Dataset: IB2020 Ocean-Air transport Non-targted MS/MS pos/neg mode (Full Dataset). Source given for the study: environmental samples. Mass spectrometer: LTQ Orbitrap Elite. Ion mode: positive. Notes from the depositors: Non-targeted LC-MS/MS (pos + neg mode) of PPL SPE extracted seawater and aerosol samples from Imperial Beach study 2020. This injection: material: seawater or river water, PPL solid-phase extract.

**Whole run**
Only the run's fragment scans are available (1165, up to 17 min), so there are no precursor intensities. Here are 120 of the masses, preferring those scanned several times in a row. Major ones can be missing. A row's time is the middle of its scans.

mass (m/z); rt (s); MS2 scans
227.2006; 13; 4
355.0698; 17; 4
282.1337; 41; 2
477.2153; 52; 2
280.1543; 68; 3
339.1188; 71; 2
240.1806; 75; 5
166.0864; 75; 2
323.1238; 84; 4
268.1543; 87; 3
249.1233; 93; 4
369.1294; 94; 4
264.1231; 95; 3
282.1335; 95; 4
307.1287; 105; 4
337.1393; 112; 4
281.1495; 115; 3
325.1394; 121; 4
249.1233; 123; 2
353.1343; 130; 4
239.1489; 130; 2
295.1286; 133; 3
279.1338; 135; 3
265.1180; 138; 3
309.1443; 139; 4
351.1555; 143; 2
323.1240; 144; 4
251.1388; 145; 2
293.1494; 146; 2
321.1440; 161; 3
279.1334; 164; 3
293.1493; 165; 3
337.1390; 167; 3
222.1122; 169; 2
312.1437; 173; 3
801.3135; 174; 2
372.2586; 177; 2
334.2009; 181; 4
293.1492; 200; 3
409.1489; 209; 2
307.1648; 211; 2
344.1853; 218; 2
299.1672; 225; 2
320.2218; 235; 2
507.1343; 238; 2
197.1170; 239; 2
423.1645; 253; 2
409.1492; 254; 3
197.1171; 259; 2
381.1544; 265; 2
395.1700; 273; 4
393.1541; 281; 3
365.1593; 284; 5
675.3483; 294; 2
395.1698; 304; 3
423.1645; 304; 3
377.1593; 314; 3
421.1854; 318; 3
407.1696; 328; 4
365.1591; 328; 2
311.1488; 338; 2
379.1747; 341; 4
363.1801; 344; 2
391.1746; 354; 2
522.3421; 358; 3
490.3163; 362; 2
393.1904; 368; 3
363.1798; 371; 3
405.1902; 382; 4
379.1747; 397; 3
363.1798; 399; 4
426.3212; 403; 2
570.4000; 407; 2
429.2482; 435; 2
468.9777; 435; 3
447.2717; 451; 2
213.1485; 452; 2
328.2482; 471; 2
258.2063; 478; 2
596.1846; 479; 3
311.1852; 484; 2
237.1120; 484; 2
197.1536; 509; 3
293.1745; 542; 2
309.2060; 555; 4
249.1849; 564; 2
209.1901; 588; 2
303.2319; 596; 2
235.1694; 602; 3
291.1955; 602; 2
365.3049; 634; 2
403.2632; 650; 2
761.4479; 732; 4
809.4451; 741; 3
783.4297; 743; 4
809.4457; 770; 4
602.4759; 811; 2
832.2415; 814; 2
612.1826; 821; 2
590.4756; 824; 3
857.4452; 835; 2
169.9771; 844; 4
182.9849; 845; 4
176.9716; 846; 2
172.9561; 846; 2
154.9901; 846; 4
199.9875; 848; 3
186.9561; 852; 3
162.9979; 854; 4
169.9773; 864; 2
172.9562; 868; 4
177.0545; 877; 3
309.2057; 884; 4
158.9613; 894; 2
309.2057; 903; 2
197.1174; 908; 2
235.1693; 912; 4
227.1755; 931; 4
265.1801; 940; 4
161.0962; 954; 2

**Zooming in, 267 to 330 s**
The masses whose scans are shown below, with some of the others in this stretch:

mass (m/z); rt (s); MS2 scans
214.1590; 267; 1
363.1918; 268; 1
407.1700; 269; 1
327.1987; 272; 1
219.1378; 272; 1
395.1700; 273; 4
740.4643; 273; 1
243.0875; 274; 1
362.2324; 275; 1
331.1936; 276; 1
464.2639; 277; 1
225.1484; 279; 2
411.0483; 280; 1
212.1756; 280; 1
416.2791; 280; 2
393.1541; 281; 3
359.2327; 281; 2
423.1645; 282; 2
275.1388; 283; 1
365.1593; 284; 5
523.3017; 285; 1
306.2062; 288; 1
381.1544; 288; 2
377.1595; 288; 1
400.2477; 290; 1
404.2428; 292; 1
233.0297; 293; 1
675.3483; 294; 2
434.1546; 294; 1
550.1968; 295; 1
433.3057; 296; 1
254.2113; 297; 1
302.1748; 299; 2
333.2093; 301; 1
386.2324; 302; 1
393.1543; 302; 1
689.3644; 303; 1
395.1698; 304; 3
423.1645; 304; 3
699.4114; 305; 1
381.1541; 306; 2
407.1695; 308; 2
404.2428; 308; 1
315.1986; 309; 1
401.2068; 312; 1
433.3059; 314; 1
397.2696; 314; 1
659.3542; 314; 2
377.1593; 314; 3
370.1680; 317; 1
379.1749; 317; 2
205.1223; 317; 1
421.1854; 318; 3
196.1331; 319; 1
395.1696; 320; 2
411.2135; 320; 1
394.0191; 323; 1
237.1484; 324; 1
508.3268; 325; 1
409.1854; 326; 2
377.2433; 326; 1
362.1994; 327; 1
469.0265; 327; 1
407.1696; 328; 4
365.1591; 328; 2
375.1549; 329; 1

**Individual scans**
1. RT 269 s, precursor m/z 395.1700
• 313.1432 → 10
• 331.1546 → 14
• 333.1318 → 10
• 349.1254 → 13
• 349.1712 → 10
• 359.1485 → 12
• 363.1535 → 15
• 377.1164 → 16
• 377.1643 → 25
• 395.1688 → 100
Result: Ion C20H27O8+, likely [M+H]+ of C20H26O8; structure open.
Assigned peaks:
  395.1688: C20H27O8+ precursor
  359.1485: C20H23O6+ (loss of 2 H2O)
  349.1254: C18H21O7+ (loss of C2H6O)
  333.1318: C18H21O6+ (loss of C2H6O2)
  331.1546: C19H23O5+ (loss of CH2O2 + H2O)
  313.1432: C19H21O4+

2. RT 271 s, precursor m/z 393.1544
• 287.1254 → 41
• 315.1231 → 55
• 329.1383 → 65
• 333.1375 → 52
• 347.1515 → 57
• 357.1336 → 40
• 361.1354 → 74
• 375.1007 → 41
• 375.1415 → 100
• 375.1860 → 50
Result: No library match. Formula: undetermined. Mass differences fit H2O to 375.1415, 2 H2O to 357.1336, CH2O2 + H2O to 329.1383.

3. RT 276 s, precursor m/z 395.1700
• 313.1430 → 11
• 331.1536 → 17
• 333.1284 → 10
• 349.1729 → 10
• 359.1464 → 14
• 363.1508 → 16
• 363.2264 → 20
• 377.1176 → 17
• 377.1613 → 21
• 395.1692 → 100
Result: Ion C20H27O8+, likely [M+H]+ of C20H26O8; structure open.

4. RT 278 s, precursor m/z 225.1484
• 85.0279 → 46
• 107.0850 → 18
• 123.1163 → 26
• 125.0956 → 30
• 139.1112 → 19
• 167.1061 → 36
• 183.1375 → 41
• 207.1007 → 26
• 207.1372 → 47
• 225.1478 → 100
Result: Composition C13H21O3+; not identified further.
Assigned peaks:
  225.1478: C13H21O3+ precursor
  207.1372: C13H19O2+ (loss of H2O)
  183.1375: C11H19O2+ (loss of C2H2O)
  167.1061: C10H15O2+ (loss of C3H6O)
  139.1112: C9H15O+ (loss of C4H6O2)
  125.0956: C8H13O+
  123.1163: C9H15+
  107.0850: C8H11+
  85.0279: C4H5O2+

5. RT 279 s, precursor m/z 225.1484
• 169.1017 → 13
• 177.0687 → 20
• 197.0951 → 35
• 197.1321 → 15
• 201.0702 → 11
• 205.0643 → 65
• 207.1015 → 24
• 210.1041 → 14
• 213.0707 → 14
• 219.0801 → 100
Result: Composition C13H21O3+; not identified further. This scan alone may not settle the call.

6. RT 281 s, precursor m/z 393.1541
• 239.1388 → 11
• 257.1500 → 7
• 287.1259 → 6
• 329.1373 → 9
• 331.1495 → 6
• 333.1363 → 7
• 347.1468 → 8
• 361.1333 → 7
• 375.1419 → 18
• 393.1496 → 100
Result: Ion C20H25O8+, likely [M+H]+ of C20H24O8; structure open.
Assigned peaks:
  393.1496: C20H25O8+ precursor
  375.1419: C20H23O7+ (loss of H2O)
  347.1468: C19H23O6+ (loss of CH2O2)
  329.1373: C19H21O5+ (loss of CH2O2 + H2O)
  287.1259: C17H19O4+

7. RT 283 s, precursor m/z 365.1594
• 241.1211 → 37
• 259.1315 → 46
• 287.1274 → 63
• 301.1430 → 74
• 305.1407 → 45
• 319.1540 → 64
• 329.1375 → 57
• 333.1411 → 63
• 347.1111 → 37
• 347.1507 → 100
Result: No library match. Candidate ion formulas, none certain: C20H21N4O3+ 0.60. If right, neutral C20H20N4O3, [M+H]+. Assuming C20H21N4O3+: fragments: 347.1507 C20H19N4O2+, 329.1375 C20H17N4O+, 319.1540 C19H19N4O+, 301.1430 C19H17N4+, 287.1274 C18H15N4+, 259.1315 C16H19O3+, 241.1211 C16H17O2+. Mass differences fit 2 H2O to 329.1375, CH2O2 to 319.1540, CH2O2 + H2O to 301.1430.

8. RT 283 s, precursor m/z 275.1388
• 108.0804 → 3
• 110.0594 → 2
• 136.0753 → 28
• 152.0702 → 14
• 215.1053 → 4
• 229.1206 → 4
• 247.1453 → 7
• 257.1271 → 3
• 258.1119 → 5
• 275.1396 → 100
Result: Ion formula probably C15H19N2O3+.
Assigned peaks:
  275.1396: C15H19N2O3+ precursor
  258.1119: C15H16NO3+ (loss of NH3)
  257.1271: C15H17N2O2+ (loss of H2O)
  215.1053: C14H15O2+ (loss of CH4N2O)
  152.0702: C8H10NO2+
  136.0753: C8H10NO+
  110.0594: C6H8NO+
  108.0804: C7H10N+

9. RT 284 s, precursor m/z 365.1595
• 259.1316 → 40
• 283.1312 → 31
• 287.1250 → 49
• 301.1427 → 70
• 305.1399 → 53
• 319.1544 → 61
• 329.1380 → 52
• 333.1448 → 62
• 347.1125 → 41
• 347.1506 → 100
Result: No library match. Candidate ion formulas, none certain: C20H21N4O3+ 0.68. If right, neutral C20H20N4O3, [M+H]+. Assuming C20H21N4O3+: assigned product ions: 347.1506 C20H19N4O2+, 329.1380 C20H17N4O+, 319.1544 C19H19N4O+, 301.1427 C19H17N4+, 283.1312 C18H19O3+, 259.1316 C16H19O3+. Mass differences fit 2 H2O to 329.1380, CH2O2 to 319.1544, C2H4O2 to 305.1399, CH2O2 + H2O to 301.1427.

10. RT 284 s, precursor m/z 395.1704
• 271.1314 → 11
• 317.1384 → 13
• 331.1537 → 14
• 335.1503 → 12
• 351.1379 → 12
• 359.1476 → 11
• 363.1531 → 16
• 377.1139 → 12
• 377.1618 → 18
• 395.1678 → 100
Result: Ion C20H27O8+, likely [M+H]+ of C20H26O8; structure open.
Assigned peaks:
  395.1678: C20H27O8+ precursor
  359.1476: C20H23O6+ (loss of 2 H2O)
  331.1537: C19H23O5+ (loss of CH2O2 + H2O)
  317.1384: C18H21O5+ (loss of C2H6O3)
  271.1314: C17H19O3+

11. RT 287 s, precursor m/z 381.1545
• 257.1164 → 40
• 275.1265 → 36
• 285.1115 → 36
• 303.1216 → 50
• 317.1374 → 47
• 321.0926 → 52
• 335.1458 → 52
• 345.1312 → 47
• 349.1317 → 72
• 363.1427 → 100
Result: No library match. Formula: undetermined. Mass differences fit H2O to 363.1427, 2 H2O to 345.1312, CH2O2 + H2O to 317.1374.

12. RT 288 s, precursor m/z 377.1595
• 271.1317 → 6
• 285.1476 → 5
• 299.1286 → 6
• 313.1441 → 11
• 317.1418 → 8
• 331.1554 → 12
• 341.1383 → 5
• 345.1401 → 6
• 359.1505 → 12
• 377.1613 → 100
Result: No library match. Candidate ion formulas, none certain: C21H21N4O3+ 0.55; C20H26ClN2O3+ 0.12. If right, neutral C21H20N4O3, [M+H]+. Assuming C21H21N4O3+: assigned product ions: 359.1505 C21H19N4O2+, 341.1383 C21H17N4O+, 331.1554 C20H19N4O+, 313.1441 C20H17N4+, 299.1286 C19H15N4+, 271.1317 C17H19O3+. Mass differences fit 2 H2O to 341.1383, CH2O2 to 331.1554, CH2O2 + H2O to 313.1441.

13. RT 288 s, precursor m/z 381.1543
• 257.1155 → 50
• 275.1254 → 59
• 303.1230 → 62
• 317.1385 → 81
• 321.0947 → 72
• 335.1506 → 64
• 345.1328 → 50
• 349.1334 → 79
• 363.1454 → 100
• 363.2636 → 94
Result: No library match. Formula: undetermined. Mass differences fit 2 H2O to 345.1328, CH2O2 + H2O to 317.1385.

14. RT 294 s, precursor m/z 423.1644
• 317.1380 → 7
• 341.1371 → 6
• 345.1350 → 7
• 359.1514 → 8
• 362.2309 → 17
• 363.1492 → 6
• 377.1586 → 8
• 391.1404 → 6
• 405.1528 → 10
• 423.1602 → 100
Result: Ion C21H27O9+, likely [M+H]+ of C21H26O9; structure open. This scan alone may not settle the call.
Assigned peaks:
  423.1602: C21H27O9+ precursor
  405.1528: C21H25O8+ (loss of H2O)
  377.1586: C20H25O7+ (loss of CH2O2)
  341.1371: C20H21O5+
  317.1380: C18H21O5+

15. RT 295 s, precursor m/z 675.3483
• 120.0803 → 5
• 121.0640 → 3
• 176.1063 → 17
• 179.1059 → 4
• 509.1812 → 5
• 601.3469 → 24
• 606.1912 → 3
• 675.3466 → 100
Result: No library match. Formula: undetermined. Mass differences fit C2H2O3 to 601.3469. Low-mass fragments fit 120.0803 C8H10N+. Often a marker: 120.0803 (phenylalanine immonium); isomers are possible.

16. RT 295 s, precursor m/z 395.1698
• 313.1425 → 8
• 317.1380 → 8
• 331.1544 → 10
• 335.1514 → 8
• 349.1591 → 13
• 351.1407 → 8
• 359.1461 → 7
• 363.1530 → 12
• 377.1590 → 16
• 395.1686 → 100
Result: Ion C20H27O8+, likely [M+H]+ of C20H26O8; structure open.
Assigned peaks:
  395.1686: C20H27O8+ precursor
  377.1590: C20H25O7+ (loss of H2O)
  359.1461: C20H23O6+ (loss of 2 H2O)
  351.1407: C18H23O7+ (loss of C2H4O)
  331.1544: C19H23O5+ (loss of CH2O2 + H2O)
  317.1380: C18H21O5+ (loss of C2H6O3)
  313.1425: C19H21O4+

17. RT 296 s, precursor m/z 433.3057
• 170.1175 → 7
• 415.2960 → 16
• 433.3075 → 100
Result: Ion C25H41N2O4+, likely [M+H]+ of C25H40N2O4; structure open.
Assigned peaks:
  433.3075: C25H41N2O4+ precursor
  415.2960: C25H39N2O3+ (loss of H2O)
  170.1175: C9H16NO2+

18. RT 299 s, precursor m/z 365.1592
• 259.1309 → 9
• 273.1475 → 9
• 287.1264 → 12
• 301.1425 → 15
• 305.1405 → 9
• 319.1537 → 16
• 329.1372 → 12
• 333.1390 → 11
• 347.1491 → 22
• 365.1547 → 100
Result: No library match. Candidate ion formulas, none certain: C19H25O7+ 0.61; C20H21N4O3+ 0.32. If right, neutral C19H24O7, [M+H]+. Assuming C19H25O7+: assigned product ions: 347.1491 C19H23O6+, 329.1372 C19H21O5+, 319.1537 C18H23O5+, 301.1425 C18H21O4+, 287.1264 C17H19O4+, 273.1475 C17H21O3+, 259.1309 C16H19O3+. Mass differences fit H2O to 347.1491, 2 H2O to 329.1372, CH2O2 to 319.1537, CH2O2 + H2O to 301.1425.

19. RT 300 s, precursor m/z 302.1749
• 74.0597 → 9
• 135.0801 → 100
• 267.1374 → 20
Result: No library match. Candidate ion formulas, none certain: C18H24NO3+ 0.62. If right, neutral C18H23NO3, [M+H]+. Assuming C18H24NO3+: peaks explained: 267.1374 C18H19O2+, 135.0801 C9H11O+, 74.0597 C3H8NO+. Mass differences fit H2O + NH3 to 267.1374.

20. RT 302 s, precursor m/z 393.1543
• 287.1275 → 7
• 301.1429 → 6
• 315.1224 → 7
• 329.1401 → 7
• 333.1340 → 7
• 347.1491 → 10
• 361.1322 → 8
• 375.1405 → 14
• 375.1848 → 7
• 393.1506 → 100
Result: Ion C20H25O8+, likely [M+H]+ of C20H24O8; structure open.
Assigned peaks:
  393.1506: C20H25O8+ precursor
  375.1405: C20H23O7+ (loss of H2O)
  347.1491: C19H23O6+ (loss of CH2O2)
  333.1340: C18H21O6+ (loss of C2H4O2)
  315.1224: C18H19O5+ (loss of C2H6O3)
  301.1429: C18H21O4+ (loss of C2H4O4)
  287.1275: C17H19O4+

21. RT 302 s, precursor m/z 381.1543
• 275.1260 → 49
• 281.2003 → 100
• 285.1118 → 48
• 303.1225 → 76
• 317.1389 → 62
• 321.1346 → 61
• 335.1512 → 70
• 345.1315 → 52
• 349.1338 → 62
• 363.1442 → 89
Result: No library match. Formula: undetermined. Mass differences fit H2O to 363.1442, 2 H2O to 345.1315, C2H4O2 to 321.1346, CH2O2 + H2O to 317.1389.

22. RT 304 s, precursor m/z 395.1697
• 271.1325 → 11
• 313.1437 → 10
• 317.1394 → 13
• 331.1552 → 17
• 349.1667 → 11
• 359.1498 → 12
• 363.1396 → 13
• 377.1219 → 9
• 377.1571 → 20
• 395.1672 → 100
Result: Ion C20H27O8+, likely [M+H]+ of C20H26O8; structure open.
Assigned peaks:
  395.1672: C20H27O8+ precursor
  377.1571: C20H25O7+ (loss of H2O)
  359.1498: C20H23O6+ (loss of 2 H2O)
  331.1552: C19H23O5+ (loss of CH2O2 + H2O)
  317.1394: C18H21O5+ (loss of C2H6O3)
  313.1437: C19H21O4+
  271.1325: C17H19O3+

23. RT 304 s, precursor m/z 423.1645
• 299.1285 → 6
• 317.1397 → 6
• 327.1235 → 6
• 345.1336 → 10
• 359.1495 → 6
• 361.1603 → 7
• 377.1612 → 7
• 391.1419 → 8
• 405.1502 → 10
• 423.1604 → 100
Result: Ion C21H27O9+, likely [M+H]+ of C21H26O9; structure open.
Assigned peaks:
  423.1604: C21H27O9+ precursor
  405.1502: C21H25O8+ (loss of H2O)
  359.1495: C20H23O6+ (loss of CH2O2 + H2O)
  345.1336: C19H21O6+ (loss of C2H6O3)
  327.1235: C19H19O5+
  299.1285: C18H19O4+

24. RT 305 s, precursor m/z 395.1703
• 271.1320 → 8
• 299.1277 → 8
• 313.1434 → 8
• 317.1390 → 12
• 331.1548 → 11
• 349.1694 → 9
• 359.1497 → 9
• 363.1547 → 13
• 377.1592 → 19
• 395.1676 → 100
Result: Ion C20H27O8+, likely [M+H]+ of C20H26O8; structure open.
Assigned peaks:
  395.1676: C20H27O8+ precursor
  377.1592: C20H25O7+ (loss of H2O)
  359.1497: C20H23O6+ (loss of 2 H2O)
  331.1548: C19H23O5+ (loss of CH2O2 + H2O)
  317.1390: C18H21O5+ (loss of C2H6O3)
  313.1434: C19H21O4+
  299.1277: C18H19O4+
  271.1320: C17H19O3+

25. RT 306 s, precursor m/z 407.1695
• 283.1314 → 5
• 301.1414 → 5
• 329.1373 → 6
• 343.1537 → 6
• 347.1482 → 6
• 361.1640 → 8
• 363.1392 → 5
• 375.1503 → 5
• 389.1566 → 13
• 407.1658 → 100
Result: Ion C21H27O8+, likely [M+H]+ of C21H26O8; structure open.
Assigned peaks:
  407.1658: C21H27O8+ precursor
  389.1566: C21H25O7+ (loss of H2O)
  361.1640: C20H25O6+ (loss of CH2O2)
  347.1482: C19H23O6+ (loss of C2H4O2)
  343.1537: C20H23O5+ (loss of CH2O2 + H2O)
  329.1373: C19H21O5+ (loss of C2H6O3)
  301.1414: C18H21O4+
  283.1314: C18H19O3+

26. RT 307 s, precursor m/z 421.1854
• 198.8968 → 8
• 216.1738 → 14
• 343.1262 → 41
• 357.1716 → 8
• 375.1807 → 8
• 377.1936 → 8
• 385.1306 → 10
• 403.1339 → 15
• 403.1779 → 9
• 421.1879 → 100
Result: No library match. Formula: undetermined. Mass differences fit CO2 to 377.1936, CH2O2 to 375.1807.

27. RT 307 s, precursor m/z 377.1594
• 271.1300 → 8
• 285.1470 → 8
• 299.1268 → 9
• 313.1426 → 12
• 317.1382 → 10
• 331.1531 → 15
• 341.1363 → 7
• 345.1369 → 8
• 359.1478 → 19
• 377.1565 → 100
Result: Ion C20H25O7+, likely [M+H]+ of C20H24O7; structure open.
Assigned peaks:
  377.1565: C20H25O7+ precursor
  359.1478: C20H23O6+ (loss of H2O)
  341.1363: C20H21O5+ (loss of 2 H2O)
  331.1531: C19H23O5+ (loss of CH2O2)
  317.1382: C18H21O5+ (loss of C2H4O2)
  313.1426: C19H21O4+ (loss of CH2O2 + H2O)
  299.1268: C18H19O4+ (loss of C2H6O3)
  285.1470: C18H21O3+ (loss of C2H4O4)
  271.1300: C17H19O3+

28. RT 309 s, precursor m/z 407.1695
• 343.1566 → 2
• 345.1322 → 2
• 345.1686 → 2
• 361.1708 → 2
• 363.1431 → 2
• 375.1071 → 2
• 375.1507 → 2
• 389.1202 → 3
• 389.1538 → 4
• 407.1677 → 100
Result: Ion formula probably C21H27O8+.

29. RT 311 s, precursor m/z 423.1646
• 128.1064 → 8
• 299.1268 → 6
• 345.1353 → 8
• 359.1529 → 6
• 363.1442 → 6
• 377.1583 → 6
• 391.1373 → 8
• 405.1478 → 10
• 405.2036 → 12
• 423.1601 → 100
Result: Ion formula probably C21H27O9+.
Assigned peaks:
  423.1601: C21H27O9+ precursor
  391.1373: C20H23O8+ (loss of CH4O)
  377.1583: C20H25O7+ (loss of CH2O2)
  363.1442: C19H23O7+ (loss of C2H4O2)
  299.1268: C18H19O4+

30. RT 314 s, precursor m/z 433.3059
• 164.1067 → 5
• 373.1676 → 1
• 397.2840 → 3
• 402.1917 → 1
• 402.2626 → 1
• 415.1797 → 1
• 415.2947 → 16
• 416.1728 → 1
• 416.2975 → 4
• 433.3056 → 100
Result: Composition C25H41N2O4+; not identified further.
Assigned peaks:
  433.3056: C25H41N2O4+ precursor
  415.2947: C25H39N2O3+ (loss of H2O)
  402.2626: C24H36NO4+ (loss of CH5N)
  397.2840: C25H37N2O2+ (loss of 2 H2O)
  164.1067: C10H14NO+
Chance of each structure for C25H40N2O4 [M+H]+:
  CNCC(C=CC(=O)O)CCCC(CCC(N)CCC(C)C=O)Cc1ccc(O)cc1, p=0.09
  CNC1CC23OC4C(CC2(C)C(C)CCC3C(C)(C)C1=O)C(O)CC1C(=O)NC(C)C14, p=0.03
  CC1=CC2C=C(C)C(C)C3C(CC(C)C)NC(=O)C23ONCCC(O)C(=O)CC(C)C1 (in silico), p=0.03
  none of these, p=0.85

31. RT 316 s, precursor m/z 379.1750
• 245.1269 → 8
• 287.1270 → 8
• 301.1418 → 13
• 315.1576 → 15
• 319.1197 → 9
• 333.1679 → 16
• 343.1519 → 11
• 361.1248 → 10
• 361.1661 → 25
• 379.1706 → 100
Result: Ion C20H27O7+, likely [M+H]+ of C20H26O7; structure open.
Assigned peaks:
  379.1706: C20H27O7+ precursor
  343.1519: C20H23O5+ (loss of 2 H2O)
  333.1679: C19H25O5+ (loss of CH2O2)
  315.1576: C19H23O4+ (loss of CH2O2 + H2O)
  301.1418: C18H21O4+ (loss of C2H6O3)
  287.1270: C17H19O4+ (loss of C3H8O3)

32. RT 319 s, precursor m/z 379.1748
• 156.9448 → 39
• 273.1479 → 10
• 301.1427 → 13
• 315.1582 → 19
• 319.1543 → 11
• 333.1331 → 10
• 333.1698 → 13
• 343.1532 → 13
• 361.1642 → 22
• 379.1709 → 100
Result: Ion C20H27O7+, likely [M+H]+ of C20H26O7; structure open.
Assigned peaks:
  379.1709: C20H27O7+ precursor
  361.1642: C20H25O6+ (loss of H2O)
  343.1532: C20H23O5+ (loss of 2 H2O)
  333.1698: C19H25O5+ (loss of CH2O2)
  333.1331: C18H21O6+ (loss of C2H6O)
  319.1543: C18H23O5+ (loss of C2H4O2)
  315.1582: C19H23O4+ (loss of CH2O2 + H2O)
  301.1427: C18H21O4+ (loss of C2H6O3)
  273.1479: C17H21O3+

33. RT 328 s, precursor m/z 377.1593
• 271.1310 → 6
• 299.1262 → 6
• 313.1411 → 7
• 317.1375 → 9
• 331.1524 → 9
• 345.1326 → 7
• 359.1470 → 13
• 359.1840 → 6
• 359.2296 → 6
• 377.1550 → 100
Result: Ion C20H25O7+, likely [M+H]+ of C20H24O7; structure open.
Assigned peaks:
  377.1550: C20H25O7+ precursor
  359.1470: C20H23O6+ (loss of H2O)
  345.1326: C19H21O6+ (loss of CH4O)
  331.1524: C19H23O5+ (loss of CH2O2)
  317.1375: C18H21O5+ (loss of C2H4O2)
  313.1411: C19H21O4+ (loss of CH2O2 + H2O)
  299.1262: C18H19O4+ (loss of C2H6O3)
  271.1310: C17H19O3+

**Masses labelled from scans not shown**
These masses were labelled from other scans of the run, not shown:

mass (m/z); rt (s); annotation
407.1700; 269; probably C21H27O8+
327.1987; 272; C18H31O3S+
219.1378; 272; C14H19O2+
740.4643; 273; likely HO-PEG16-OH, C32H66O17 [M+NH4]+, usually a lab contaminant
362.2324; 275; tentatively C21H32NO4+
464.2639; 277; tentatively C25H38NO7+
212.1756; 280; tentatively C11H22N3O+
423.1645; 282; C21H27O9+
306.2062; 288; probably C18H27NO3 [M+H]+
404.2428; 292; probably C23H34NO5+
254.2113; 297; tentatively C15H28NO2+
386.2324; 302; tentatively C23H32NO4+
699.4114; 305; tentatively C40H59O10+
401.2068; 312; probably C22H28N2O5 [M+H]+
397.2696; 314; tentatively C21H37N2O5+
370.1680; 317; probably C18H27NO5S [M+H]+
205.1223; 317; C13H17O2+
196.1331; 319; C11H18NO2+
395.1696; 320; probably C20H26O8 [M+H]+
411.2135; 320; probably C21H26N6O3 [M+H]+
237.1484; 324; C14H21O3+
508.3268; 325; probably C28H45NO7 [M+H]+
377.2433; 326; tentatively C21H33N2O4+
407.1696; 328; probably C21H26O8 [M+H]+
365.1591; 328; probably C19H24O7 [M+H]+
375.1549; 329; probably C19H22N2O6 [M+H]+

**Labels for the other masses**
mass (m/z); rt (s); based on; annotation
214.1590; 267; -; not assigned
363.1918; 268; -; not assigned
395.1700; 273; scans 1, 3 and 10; probably C20H26O8 [M+H]+
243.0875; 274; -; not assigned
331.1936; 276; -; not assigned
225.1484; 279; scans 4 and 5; C13H21O3+
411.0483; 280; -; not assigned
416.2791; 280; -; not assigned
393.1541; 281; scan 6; probably C20H24O8 [M+H]+
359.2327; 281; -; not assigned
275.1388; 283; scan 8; tentatively C15H19N2O3+
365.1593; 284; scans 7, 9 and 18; not assigned
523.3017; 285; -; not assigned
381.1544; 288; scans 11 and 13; not assigned
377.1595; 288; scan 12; not assigned
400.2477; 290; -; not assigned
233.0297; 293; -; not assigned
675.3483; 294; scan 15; not assigned
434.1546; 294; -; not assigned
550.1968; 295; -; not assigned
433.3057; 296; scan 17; probably C25H40N2O4 [M+H]+
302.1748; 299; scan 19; not assigned
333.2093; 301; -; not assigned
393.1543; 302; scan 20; probably C20H24O8 [M+H]+
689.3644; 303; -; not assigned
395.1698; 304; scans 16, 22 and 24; probably C20H26O8 [M+H]+
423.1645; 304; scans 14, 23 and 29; probably C21H26O9 [M+H]+
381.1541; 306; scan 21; not assigned
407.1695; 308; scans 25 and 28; probably C21H26O8 [M+H]+
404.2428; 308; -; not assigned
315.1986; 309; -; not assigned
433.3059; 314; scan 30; C25H41N2O4+
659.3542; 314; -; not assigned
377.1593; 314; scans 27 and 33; probably C20H24O7 [M+H]+
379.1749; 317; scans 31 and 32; probably C20H26O7 [M+H]+
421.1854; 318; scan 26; not assigned
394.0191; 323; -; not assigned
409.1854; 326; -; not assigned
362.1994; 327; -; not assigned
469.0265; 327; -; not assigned